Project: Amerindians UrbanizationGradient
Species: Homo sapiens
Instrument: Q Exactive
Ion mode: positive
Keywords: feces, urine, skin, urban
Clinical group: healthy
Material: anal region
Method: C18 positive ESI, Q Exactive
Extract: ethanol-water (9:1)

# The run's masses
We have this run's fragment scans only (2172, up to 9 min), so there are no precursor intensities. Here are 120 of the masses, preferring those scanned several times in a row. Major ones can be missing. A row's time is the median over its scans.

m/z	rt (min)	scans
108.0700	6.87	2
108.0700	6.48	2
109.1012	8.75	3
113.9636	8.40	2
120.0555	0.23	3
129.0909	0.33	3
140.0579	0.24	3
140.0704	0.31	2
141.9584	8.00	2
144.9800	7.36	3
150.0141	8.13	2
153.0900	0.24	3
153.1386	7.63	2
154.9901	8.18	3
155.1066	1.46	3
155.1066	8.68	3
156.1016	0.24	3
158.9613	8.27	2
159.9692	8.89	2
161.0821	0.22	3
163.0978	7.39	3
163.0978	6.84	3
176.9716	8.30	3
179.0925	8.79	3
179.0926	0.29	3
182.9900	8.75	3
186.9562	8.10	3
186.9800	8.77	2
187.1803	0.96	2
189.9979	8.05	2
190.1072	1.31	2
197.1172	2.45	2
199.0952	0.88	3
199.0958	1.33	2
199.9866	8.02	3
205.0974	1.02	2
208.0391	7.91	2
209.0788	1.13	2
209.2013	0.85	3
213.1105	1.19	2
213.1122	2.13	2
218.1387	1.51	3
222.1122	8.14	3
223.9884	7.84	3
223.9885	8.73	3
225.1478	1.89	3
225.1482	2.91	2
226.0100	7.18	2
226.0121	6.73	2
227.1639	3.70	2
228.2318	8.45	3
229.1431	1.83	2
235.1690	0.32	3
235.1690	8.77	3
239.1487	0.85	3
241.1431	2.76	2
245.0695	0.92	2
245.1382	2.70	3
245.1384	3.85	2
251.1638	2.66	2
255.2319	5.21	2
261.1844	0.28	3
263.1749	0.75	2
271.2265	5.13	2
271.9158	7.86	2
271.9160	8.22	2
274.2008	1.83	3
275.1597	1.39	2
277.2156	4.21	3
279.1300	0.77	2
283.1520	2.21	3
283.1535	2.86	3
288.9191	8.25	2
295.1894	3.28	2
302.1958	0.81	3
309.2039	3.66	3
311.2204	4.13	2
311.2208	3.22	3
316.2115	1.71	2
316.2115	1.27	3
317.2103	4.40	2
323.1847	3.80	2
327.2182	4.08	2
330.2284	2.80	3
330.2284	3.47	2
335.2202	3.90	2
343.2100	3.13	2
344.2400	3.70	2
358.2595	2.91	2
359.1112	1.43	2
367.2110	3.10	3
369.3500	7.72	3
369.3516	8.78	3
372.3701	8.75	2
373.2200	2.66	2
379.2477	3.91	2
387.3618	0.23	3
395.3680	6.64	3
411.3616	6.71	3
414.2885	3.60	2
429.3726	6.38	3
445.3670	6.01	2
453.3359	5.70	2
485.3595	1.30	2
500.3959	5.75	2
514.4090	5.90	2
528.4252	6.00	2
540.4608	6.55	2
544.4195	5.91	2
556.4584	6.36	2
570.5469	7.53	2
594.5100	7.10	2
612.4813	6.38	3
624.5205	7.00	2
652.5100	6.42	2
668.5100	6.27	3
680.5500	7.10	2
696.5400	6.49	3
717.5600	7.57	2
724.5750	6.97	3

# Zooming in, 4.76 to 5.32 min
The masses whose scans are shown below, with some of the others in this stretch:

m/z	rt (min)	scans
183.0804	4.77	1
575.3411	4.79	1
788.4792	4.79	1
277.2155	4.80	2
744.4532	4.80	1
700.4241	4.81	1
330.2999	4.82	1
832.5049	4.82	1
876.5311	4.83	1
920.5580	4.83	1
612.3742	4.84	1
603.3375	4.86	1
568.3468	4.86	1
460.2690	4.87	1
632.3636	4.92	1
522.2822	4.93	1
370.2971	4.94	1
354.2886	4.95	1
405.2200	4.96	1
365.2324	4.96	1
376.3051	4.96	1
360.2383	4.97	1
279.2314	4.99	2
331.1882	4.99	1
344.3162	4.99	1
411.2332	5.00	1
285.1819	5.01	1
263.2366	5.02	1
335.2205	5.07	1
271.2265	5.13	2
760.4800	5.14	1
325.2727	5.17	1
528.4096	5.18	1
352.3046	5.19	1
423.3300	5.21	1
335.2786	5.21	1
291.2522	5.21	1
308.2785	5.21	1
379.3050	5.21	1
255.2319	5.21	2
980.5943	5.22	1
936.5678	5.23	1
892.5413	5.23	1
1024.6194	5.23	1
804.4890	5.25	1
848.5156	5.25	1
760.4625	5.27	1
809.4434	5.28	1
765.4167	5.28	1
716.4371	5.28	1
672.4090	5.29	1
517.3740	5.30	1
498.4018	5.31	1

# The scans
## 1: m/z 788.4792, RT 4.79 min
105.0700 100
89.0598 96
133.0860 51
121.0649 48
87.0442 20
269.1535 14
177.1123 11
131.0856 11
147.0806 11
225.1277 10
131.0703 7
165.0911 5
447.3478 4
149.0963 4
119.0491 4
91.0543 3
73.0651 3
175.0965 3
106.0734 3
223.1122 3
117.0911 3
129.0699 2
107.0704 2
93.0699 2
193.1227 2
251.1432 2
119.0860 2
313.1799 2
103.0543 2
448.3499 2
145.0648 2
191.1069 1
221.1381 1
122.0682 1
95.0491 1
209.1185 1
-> Likely formula C40H66O14 ([M+NH4]+, ion C40H70NO14+).
Peak assignments:
- 447.3478: C28H47O4+
- 269.1535: C18H21O2+
- 225.1277: C16H17O+
- 177.1123: C8H17O4+
- 165.0911: C10H13O2+
- 149.0963: C10H13O+
- 147.0806: C10H11O+
- 131.0856: C10H11+
- 131.0703: C6H11O3+
- 121.0649: C8H9O+
- 105.0700: C8H9+
- 89.0598: C4H9O2+
- 87.0442: C4H7O2+

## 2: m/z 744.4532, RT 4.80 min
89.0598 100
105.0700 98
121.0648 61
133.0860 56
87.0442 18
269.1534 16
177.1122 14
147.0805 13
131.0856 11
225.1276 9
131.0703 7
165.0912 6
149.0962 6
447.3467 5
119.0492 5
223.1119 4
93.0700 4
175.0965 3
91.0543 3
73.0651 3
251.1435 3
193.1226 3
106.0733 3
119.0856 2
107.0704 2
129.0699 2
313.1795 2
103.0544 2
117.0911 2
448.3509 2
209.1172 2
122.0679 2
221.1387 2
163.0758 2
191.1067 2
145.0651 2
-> Likely formula C38H62O13 ([M+NH4]+, ion C38H66NO13+).
Peak assignments:
- 447.3467: C28H47O4+
- 269.1534: C18H21O2+
- 225.1276: C16H17O+
- 177.1122: C8H17O4+
- 165.0912: C10H13O2+
- 149.0962: C10H13O+
- 147.0805: C10H11O+
- 131.0856: C10H11+
- 131.0703: C6H11O3+
- 121.0648: C8H9O+
- 119.0492: C8H7O+
- 105.0700: C8H9+
- 89.0598: C4H9O2+
- 87.0442: C4H7O2+

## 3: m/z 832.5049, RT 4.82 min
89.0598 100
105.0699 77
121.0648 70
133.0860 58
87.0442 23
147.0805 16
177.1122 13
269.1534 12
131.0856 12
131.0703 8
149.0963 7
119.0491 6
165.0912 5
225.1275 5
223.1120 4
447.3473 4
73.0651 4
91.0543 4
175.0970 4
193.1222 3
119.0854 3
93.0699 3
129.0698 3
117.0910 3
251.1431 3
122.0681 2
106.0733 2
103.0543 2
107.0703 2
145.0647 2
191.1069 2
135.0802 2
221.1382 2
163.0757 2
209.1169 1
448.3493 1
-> Likely formula C42H70O15 ([M+NH4]+, ion C42H74NO15+).
Peak assignments:
- 269.1534: C18H21O2+
- 225.1275: C16H17O+
- 223.1120: C16H15O+
- 177.1122: C8H17O4+
- 165.0912: C10H13O2+
- 149.0963: C10H13O+
- 147.0805: C10H11O+
- 131.0856: C10H11+
- 131.0703: C6H11O3+
- 121.0648: C8H9O+
- 119.0491: C8H7O+
- 105.0699: C8H9+
- 89.0598: C4H9O2+
- 87.0442: C4H7O2+

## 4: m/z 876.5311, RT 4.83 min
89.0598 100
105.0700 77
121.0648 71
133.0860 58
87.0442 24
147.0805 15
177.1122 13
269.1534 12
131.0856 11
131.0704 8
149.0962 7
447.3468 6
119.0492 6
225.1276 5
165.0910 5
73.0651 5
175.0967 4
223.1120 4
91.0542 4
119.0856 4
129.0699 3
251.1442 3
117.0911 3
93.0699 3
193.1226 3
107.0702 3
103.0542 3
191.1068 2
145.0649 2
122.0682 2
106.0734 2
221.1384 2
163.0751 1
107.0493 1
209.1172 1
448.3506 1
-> Likely formula C44H74O16 ([M+NH4]+, ion C44H78NO16+).
Peak assignments:
- 447.3468: C28H47O4+
- 269.1534: C18H21O2+
- 225.1276: C16H17O+
- 223.1120: C16H15O+
- 177.1122: C8H17O4+
- 175.0967: C8H15O4+
- 165.0910: C10H13O2+
- 149.0962: C10H13O+
- 147.0805: C10H11O+
- 131.0856: C10H11+
- 131.0704: C6H11O3+
- 121.0648: C8H9O+
- 119.0492: C8H7O+
- 105.0700: C8H9+
- 89.0598: C4H9O2+
- 87.0442: C4H7O2+
- 73.0651: C4H9O+

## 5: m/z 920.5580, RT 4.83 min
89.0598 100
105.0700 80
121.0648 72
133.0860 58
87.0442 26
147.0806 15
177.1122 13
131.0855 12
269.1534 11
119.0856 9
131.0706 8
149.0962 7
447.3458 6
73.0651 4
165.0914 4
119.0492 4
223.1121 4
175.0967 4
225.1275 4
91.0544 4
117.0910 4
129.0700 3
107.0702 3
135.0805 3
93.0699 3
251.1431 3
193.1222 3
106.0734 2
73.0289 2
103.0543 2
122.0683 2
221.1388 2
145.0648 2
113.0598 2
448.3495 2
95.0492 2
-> Likely formula C46H78O17 ([M+NH4]+, ion C46H82NO17+).
Peak assignments:
- 447.3458: C28H47O4+
- 269.1534: C18H21O2+
- 223.1121: C16H15O+
- 177.1122: C8H17O4+
- 175.0967: C8H15O4+
- 165.0914: C10H13O2+
- 149.0962: C10H13O+
- 147.0806: C10H11O+
- 131.0855: C10H11+
- 131.0706: C6H11O3+
- 121.0648: C8H9O+
- 119.0856: C9H11+
- 119.0492: C8H7O+
- 105.0700: C8H9+
- 89.0598: C4H9O2+
- 87.0442: C4H7O2+
- 73.0651: C4H9O+

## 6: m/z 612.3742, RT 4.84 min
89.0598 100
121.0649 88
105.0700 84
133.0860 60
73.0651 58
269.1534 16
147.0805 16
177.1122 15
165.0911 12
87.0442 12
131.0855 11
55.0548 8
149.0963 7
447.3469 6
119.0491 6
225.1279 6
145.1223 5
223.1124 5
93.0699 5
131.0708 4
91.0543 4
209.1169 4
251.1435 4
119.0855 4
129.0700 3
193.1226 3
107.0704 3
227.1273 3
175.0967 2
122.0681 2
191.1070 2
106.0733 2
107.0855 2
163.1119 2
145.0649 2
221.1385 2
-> Likely formula C32H50O10 ([M+NH4]+, ion C32H54NO10+).
Candidates for C32H50O10 [M+NH4]+, with the chance of each:
- CC(c1ccccc1)c1ccc(OCCOCCOCCOCCOCCOCCOCCOCCOCCO)cc1 (in silico) 0.09
- OCCOCCOCCOCCOCCOCCOCCOCCOCCOc1ccccc1CCc1ccccc1 (in silico) 0.03
- not listed 0.88
Peak assignments:
- 447.3469: C28H47O4+ (C4H7NO6 lost)
- 269.1534: C18H21O2+
- 225.1279: C16H17O+
- 223.1124: C16H15O+
- 209.1169: C12H17O3+
- 177.1122: C8H17O4+
- 165.0911: C10H13O2+
- 149.0963: C10H13O+
- 147.0805: C10H11O+
- 145.1223: C8H17O2+
- 131.0855: C10H11+
- 131.0708: C6H11O3+
- 121.0649: C8H9O+
- 119.0491: C8H7O+
- 105.0700: C8H9+
- 93.0699: C7H9+
- 91.0543: C7H7+
- 89.0598: C4H9O2+
- 87.0442: C4H7O2+
- 73.0651: C4H9O+
- 55.0548: C4H7+

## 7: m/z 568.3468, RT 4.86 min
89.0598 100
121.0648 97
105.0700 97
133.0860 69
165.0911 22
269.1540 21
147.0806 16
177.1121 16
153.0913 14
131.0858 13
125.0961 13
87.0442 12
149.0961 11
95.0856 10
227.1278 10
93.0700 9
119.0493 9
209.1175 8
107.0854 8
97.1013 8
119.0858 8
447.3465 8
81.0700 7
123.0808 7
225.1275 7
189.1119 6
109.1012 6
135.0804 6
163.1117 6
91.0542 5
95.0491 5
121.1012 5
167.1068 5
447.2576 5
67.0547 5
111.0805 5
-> Likely formula C30H46O9 ([M+NH4]+, ion C30H50NO9+).
Candidates for C30H46O9 [M+NH4]+, with the chance of each:
- CC(c1ccccc1)c1ccc(OCCOCCOCCOCCOCCOCCOCCOCCO)cc1 (in silico) 0.10
- not listed 0.90
Peak assignments:
- 447.3465: C28H47O4+ (C2H3NO5 lost)
- 447.2576: C22H39O9+ (C8H11N lost)
- 269.1540: C18H21O2+
- 227.1278: C12H19O4+
- 225.1275: C16H17O+
- 209.1175: C12H17O3+
- 189.1119: C9H17O4+
- 177.1121: C8H17O4+
- 167.1068: C10H15O2+
- 165.0911: C10H13O2+
- 163.1117: C11H15O+
- 153.0913: C9H13O2+
- 149.0961: C10H13O+
- 147.0806: C10H11O+
- 135.0804: C9H11O+
- 131.0858: C10H11+
- 123.0808: C8H11O+
- 121.0648: C8H9O+
- 119.0858: C9H11+
- 119.0493: C8H7O+
- 111.0805: C7H11O+
- 109.1012: C8H13+
- 107.0854: C8H11+
- 105.0700: C8H9+
- 97.1013: C7H13+
- 95.0856: C7H11+
- 95.0491: C6H7O+
- 93.0700: C7H9+
- 91.0542: C7H7+
- 89.0598: C4H9O2+
- 87.0442: C4H7O2+
- 81.0700: C6H9+
- 67.0547: C5H7+

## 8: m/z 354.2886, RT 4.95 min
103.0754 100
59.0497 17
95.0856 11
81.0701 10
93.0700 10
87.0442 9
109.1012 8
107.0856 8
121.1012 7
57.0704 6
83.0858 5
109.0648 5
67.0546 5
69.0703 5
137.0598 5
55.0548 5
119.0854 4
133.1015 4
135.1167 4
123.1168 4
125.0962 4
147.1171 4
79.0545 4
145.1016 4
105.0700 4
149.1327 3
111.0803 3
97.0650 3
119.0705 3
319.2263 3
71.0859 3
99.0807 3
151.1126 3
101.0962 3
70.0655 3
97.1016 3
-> Fragments with one fitting formula: 109.1012 C8H13+, 107.0856 C8H11+, 95.0856 C7H11+, 93.0700 C7H9+, 87.0442 C4H7O2+, 83.0858 C6H11+, 81.0701 C6H9+, 59.0497 C3H7O+, 57.0704 C4H9+.

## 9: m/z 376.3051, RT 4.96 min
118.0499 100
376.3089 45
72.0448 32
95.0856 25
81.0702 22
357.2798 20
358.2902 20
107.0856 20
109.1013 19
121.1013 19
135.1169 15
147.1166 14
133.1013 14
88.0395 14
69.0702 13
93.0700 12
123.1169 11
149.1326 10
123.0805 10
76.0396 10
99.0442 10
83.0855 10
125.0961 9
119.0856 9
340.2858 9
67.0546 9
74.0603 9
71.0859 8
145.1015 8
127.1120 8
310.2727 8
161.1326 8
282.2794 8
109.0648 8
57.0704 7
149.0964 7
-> Likely formula C20H41NO5 ([M+H]+, ion C20H42NO5+).
Peak assignments:
- 376.3089: C20H42NO5+ precursor
- 340.2858: C20H38NO3+ (2 H2O lost)
- 310.2727: C19H36NO2+
- 282.2794: C18H36NO+ (C2H6O4 lost)
- 161.1326: C12H17+
- 149.1326: C11H17+
- 149.0964: C10H13O+
- 147.1166: C11H15+
- 145.1015: C11H13+
- 135.1169: C10H15+
- 127.1120: C8H15O+
- 123.1169: C9H15+
- 123.0805: C8H11O+
- 119.0856: C9H11+
- 118.0499: C4H8NO3+
- 109.1013: C8H13+
- 109.0648: C7H9O+
- 107.0856: C8H11+
- 99.0442: C5H7O2+
- 95.0856: C7H11+
- 93.0700: C7H9+
- 88.0395: C3H6NO2+
- 83.0855: C6H11+
- 81.0702: C6H9+
- 76.0396: C2H6NO2+
- 74.0603: C3H8NO+
- 72.0448: C3H6NO+
- 71.0859: C5H11+
- 69.0702: C5H9+
- 67.0546: C5H7+
- 57.0704: C4H9+

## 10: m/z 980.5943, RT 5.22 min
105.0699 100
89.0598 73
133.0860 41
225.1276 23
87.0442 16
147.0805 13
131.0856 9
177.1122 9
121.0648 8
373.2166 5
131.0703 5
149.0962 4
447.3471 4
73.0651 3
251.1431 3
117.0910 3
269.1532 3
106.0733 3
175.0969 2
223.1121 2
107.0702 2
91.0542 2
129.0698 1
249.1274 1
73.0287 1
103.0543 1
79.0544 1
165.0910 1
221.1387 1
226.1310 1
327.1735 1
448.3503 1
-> Fragments with one fitting formula: 131.0856 C10H11+, 105.0699 C8H9+, 89.0598 C4H9O2+, 87.0442 C4H7O2+. Possible markers: 89.0598 (polyethylene glycol unit).

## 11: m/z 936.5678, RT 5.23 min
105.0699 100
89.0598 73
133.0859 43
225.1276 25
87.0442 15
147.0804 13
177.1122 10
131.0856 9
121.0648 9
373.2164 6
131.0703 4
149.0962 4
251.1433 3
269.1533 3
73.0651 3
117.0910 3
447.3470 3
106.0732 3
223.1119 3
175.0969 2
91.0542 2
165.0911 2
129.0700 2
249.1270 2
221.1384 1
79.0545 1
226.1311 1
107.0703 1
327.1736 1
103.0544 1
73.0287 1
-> Ion formula probably C50H82NO15+.
Peak assignments:
- 373.2164: C26H29O2+
- 225.1276: C16H17O+
- 177.1122: C8H17O4+
- 149.0962: C10H13O+
- 147.0804: C10H11O+
- 131.0856: C10H11+
- 131.0703: C6H11O3+
- 121.0648: C8H9O+
- 105.0699: C8H9+
- 89.0598: C4H9O2+
- 87.0442: C4H7O2+

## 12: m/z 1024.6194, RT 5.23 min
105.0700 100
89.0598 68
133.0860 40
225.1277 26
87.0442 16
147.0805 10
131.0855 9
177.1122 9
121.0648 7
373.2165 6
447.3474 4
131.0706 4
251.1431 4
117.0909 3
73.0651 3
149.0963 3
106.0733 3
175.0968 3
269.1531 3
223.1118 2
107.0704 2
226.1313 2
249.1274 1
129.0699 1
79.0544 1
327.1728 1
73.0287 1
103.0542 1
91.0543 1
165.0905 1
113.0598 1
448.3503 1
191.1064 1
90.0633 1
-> Fragments with one fitting formula: 131.0855 C10H11+, 105.0700 C8H9+, 89.0598 C4H9O2+, 87.0442 C4H7O2+. Possible markers: 89.0598 (polyethylene glycol unit).

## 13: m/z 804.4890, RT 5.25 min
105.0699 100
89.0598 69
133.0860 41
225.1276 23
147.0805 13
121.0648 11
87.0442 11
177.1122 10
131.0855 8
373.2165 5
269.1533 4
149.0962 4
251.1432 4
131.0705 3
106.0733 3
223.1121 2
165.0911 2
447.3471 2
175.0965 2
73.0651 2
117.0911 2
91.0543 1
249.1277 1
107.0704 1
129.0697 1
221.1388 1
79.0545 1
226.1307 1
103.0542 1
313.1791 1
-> Likely formula C44H66O12 ([M+NH4]+, ion C44H70NO12+).
Peak assignments:
- 373.2165: C26H29O2+
- 269.1533: C18H21O2+
- 225.1276: C16H17O+
- 149.0962: C10H13O+
- 147.0805: C10H11O+
- 131.0855: C10H11+
- 121.0648: C8H9O+
- 105.0699: C8H9+
- 87.0442: C4H7O2+

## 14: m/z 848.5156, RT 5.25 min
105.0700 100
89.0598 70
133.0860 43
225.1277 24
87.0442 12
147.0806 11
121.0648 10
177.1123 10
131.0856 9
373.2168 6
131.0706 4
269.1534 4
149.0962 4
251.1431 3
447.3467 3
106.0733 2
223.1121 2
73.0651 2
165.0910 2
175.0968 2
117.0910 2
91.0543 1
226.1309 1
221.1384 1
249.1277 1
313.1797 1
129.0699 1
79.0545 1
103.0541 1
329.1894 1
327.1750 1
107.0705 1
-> Likely formula C46H70O13 ([M+NH4]+, ion C46H74NO13+).
Candidates for C46H70O13 [M+NH4]+, with the chance of each:
- CC(OCCOCCOCCOCCOCCOCCOCCOCCOCCOCCOCCOCCOc1ccc(C(C)c2ccccc2)cc1)c1ccccc1 (in silico) 0.11
- not listed 0.89
Peak assignments:
- 373.2168: C26H29O2+
- 269.1534: C18H21O2+
- 225.1277: C16H17O+
- 147.0806: C10H11O+
- 131.0856: C10H11+
- 131.0706: C6H11O3+
- 121.0648: C8H9O+
- 105.0700: C8H9+
- 87.0442: C4H7O2+

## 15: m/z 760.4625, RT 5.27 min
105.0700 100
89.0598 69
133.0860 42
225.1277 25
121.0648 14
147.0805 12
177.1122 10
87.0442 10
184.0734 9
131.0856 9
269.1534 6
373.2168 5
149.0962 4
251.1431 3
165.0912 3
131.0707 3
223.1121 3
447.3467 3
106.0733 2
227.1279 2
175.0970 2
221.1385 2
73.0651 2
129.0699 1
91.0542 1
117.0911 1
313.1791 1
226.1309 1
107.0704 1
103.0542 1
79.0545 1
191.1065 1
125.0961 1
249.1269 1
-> Fragments with one fitting formula: 131.0856 C10H11+, 105.0700 C8H9+, 89.0598 C4H9O2+, 87.0442 C4H7O2+. Possible markers: 89.0598 (polyethylene glycol unit).

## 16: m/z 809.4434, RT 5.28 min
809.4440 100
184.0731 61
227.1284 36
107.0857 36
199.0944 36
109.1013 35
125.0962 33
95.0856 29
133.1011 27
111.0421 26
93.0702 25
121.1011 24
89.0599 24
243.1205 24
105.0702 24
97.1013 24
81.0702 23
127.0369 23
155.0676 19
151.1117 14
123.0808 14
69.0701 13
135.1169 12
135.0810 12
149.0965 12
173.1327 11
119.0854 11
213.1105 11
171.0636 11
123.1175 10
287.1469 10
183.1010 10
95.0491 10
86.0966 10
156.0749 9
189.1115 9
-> Appears at about the same time as scan 13, and the two masses fit one molecule, C44H66O12, as [M+NH4]+ there and [M+Na]+ here. Without that clue: Fragments with one fitting formula: 173.1327 C13H17+, 149.0965 C10H13O+, 135.1169 C10H15+, 135.0810 C9H11O+, 123.1175 C9H15+, 123.0808 C8H11O+, 119.0854 C9H11+, 109.1013 C8H13+, 107.0857 C8H11+, 105.0702 C8H9+, 97.1013 C7H13+, 95.0856 C7H11+, 93.0702 C7H9+, 89.0599 C4H9O2+, 86.0966 C5H12N+, 81.0702 C6H9+, 69.0701 C5H9+. Possible markers: 89.0599 (polyethylene glycol unit).

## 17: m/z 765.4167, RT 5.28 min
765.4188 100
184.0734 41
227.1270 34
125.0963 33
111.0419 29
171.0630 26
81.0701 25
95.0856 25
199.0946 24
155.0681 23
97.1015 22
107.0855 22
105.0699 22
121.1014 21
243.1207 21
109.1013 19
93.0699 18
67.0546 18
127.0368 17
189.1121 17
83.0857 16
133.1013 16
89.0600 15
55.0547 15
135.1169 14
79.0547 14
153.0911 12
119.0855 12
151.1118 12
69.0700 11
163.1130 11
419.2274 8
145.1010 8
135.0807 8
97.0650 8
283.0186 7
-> Fragments with one fitting formula: 145.1010 C11H13+, 135.1169 C10H15+, 135.0807 C9H11O+, 119.0855 C9H11+, 109.1013 C8H13+, 107.0855 C8H11+, 105.0699 C8H9+, 97.1015 C7H13+, 97.0650 C6H9O+, 95.0856 C7H11+, 93.0699 C7H9+, 89.0600 C4H9O2+, 83.0857 C6H11+, 81.0701 C6H9+, 79.0547 C6H7+, 69.0700 C5H9+, 67.0546 C5H7+, 55.0547 C4H7+. Possible markers: 89.0600 (polyethylene glycol unit).

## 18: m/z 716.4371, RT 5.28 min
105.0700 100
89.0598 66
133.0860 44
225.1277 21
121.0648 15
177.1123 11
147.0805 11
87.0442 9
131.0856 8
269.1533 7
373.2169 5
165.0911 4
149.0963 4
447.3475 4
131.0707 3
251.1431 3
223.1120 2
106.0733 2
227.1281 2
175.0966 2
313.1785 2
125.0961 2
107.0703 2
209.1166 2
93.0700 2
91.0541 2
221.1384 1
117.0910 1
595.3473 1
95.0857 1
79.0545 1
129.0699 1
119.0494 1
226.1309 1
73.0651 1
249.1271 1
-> Ion formula probably C40H62NO10+.
Peak assignments:
- 373.2169: C26H29O2+
- 269.1533: C18H21O2+
- 225.1277: C16H17O+
- 165.0911: C10H13O2+
- 149.0963: C10H13O+
- 147.0805: C10H11O+
- 131.0856: C10H11+
- 121.0648: C8H9O+
- 105.0700: C8H9+
- 87.0442: C4H7O2+

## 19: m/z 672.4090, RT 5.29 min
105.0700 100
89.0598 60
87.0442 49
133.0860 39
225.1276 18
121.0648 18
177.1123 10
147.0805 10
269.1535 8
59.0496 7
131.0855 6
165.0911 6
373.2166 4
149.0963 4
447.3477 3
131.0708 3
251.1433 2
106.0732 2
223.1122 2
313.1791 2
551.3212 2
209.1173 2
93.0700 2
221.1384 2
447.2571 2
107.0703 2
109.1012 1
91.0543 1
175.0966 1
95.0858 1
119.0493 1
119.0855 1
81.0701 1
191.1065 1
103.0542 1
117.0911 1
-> Fragments with one fitting formula: 131.0855 C10H11+, 105.0700 C8H9+, 89.0598 C4H9O2+, 87.0442 C4H7O2+, 59.0496 C3H7O+. Possible markers: 89.0598 (polyethylene glycol unit). Candidate ion formulas, none certain: C38H58NO9+, score 0.19.

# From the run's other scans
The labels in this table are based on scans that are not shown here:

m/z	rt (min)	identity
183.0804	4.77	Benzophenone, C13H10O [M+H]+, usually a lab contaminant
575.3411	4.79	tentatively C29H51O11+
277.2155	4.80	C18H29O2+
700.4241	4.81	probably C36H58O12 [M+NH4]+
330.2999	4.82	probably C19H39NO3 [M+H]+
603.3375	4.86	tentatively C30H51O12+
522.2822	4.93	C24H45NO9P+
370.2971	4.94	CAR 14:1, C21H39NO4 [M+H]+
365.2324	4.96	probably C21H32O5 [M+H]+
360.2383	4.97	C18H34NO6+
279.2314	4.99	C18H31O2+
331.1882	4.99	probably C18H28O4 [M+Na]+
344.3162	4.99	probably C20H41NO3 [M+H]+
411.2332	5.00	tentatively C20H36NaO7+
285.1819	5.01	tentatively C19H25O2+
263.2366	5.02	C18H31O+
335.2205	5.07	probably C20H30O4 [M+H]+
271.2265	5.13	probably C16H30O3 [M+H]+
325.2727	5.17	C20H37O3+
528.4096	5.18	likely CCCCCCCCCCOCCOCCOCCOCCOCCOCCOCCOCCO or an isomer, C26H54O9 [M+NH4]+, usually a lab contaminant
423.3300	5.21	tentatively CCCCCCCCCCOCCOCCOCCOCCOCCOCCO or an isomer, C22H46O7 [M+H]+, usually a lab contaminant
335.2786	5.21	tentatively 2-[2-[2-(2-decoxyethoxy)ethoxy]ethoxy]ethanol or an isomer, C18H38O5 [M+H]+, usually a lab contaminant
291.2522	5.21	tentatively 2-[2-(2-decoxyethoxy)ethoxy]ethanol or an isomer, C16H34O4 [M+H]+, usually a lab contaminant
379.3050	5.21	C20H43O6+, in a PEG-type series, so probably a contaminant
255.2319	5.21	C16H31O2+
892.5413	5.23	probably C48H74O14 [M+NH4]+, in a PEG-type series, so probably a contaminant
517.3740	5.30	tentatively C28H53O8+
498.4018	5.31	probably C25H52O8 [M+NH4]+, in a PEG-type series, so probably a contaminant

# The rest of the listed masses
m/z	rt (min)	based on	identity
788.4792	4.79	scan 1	probably C40H66O14 [M+NH4]+, in a PEG-type series, so probably a contaminant
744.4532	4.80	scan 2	probably C38H62O13 [M+NH4]+, in a PEG-type series, so probably a contaminant
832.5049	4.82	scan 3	probably C42H70O15 [M+NH4]+, in a PEG-type series, so probably a contaminant
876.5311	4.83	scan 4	probably C44H74O16 [M+NH4]+, in a PEG-type series, so probably a contaminant
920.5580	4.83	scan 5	probably C46H78O17 [M+NH4]+, in a PEG-type series, so probably a contaminant
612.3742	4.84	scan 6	probably C32H50O10 [M+NH4]+
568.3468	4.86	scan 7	probably C30H46O9 [M+NH4]+
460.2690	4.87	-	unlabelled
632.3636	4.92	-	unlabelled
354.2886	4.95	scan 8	unlabelled
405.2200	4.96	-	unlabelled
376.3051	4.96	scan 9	probably C20H41NO5 [M+H]+
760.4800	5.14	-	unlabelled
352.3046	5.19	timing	probably [M+NH4]+ of the molecule that gives 335.2786 (C18H38O5), usually a lab contaminant
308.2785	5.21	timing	probably [M+NH4]+ of the molecule that gives 291.2522 (tentatively 2-[2-(2-decoxyethoxy)ethoxy]ethanol or an isomer), usually a lab contaminant
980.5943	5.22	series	probably an ethoxylated polymer, in a series 44.026 Da apart in neutral mass
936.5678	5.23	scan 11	tentatively C50H82NO15+, in a PEG-type series, so probably a contaminant
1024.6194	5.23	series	probably an ethoxylated polymer, in a series 44.026 Da apart in neutral mass
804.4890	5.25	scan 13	probably C44H66O12 [M+NH4]+, in a PEG-type series, so probably a contaminant
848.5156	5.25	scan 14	probably C46H70O13 [M+NH4]+, in a PEG-type series, so probably a contaminant
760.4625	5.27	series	probably an ethoxylated polymer, in a series 44.026 Da apart in neutral mass
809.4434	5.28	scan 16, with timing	probably [M+Na]+ of the molecule that gives 804.4890 (C44H66O12), in a PEG-type series, so probably a contaminant
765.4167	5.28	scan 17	unlabelled
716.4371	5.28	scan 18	tentatively C40H62NO10+, in a PEG-type series, so probably a contaminant
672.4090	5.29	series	probably an ethoxylated polymer, in a series 44.026 Da apart in neutral mass

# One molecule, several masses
- At 5.21 min, 2 masses probably come from one molecule, tentatively 2-[2-[2-(2-decoxyethoxy)ethoxy]ethoxy]ethanol or an isomer (C18H38O5), usually a lab contaminant: 335.2786 [M+H]+ and 352.3046 [M+NH4]+.
- At 5.21 min, 2 masses probably come from one molecule, tentatively 2-[2-(2-decoxyethoxy)ethoxy]ethanol or an isomer (C16H34O4), usually a lab contaminant: 291.2522 [M+H]+ and 308.2785 [M+NH4]+.
- At 5.25 min, 2 masses probably come from one molecule, C44H66O12, in a PEG-type series, so probably a contaminant: 804.4890 [M+NH4]+ and 809.4434 [M+Na]+.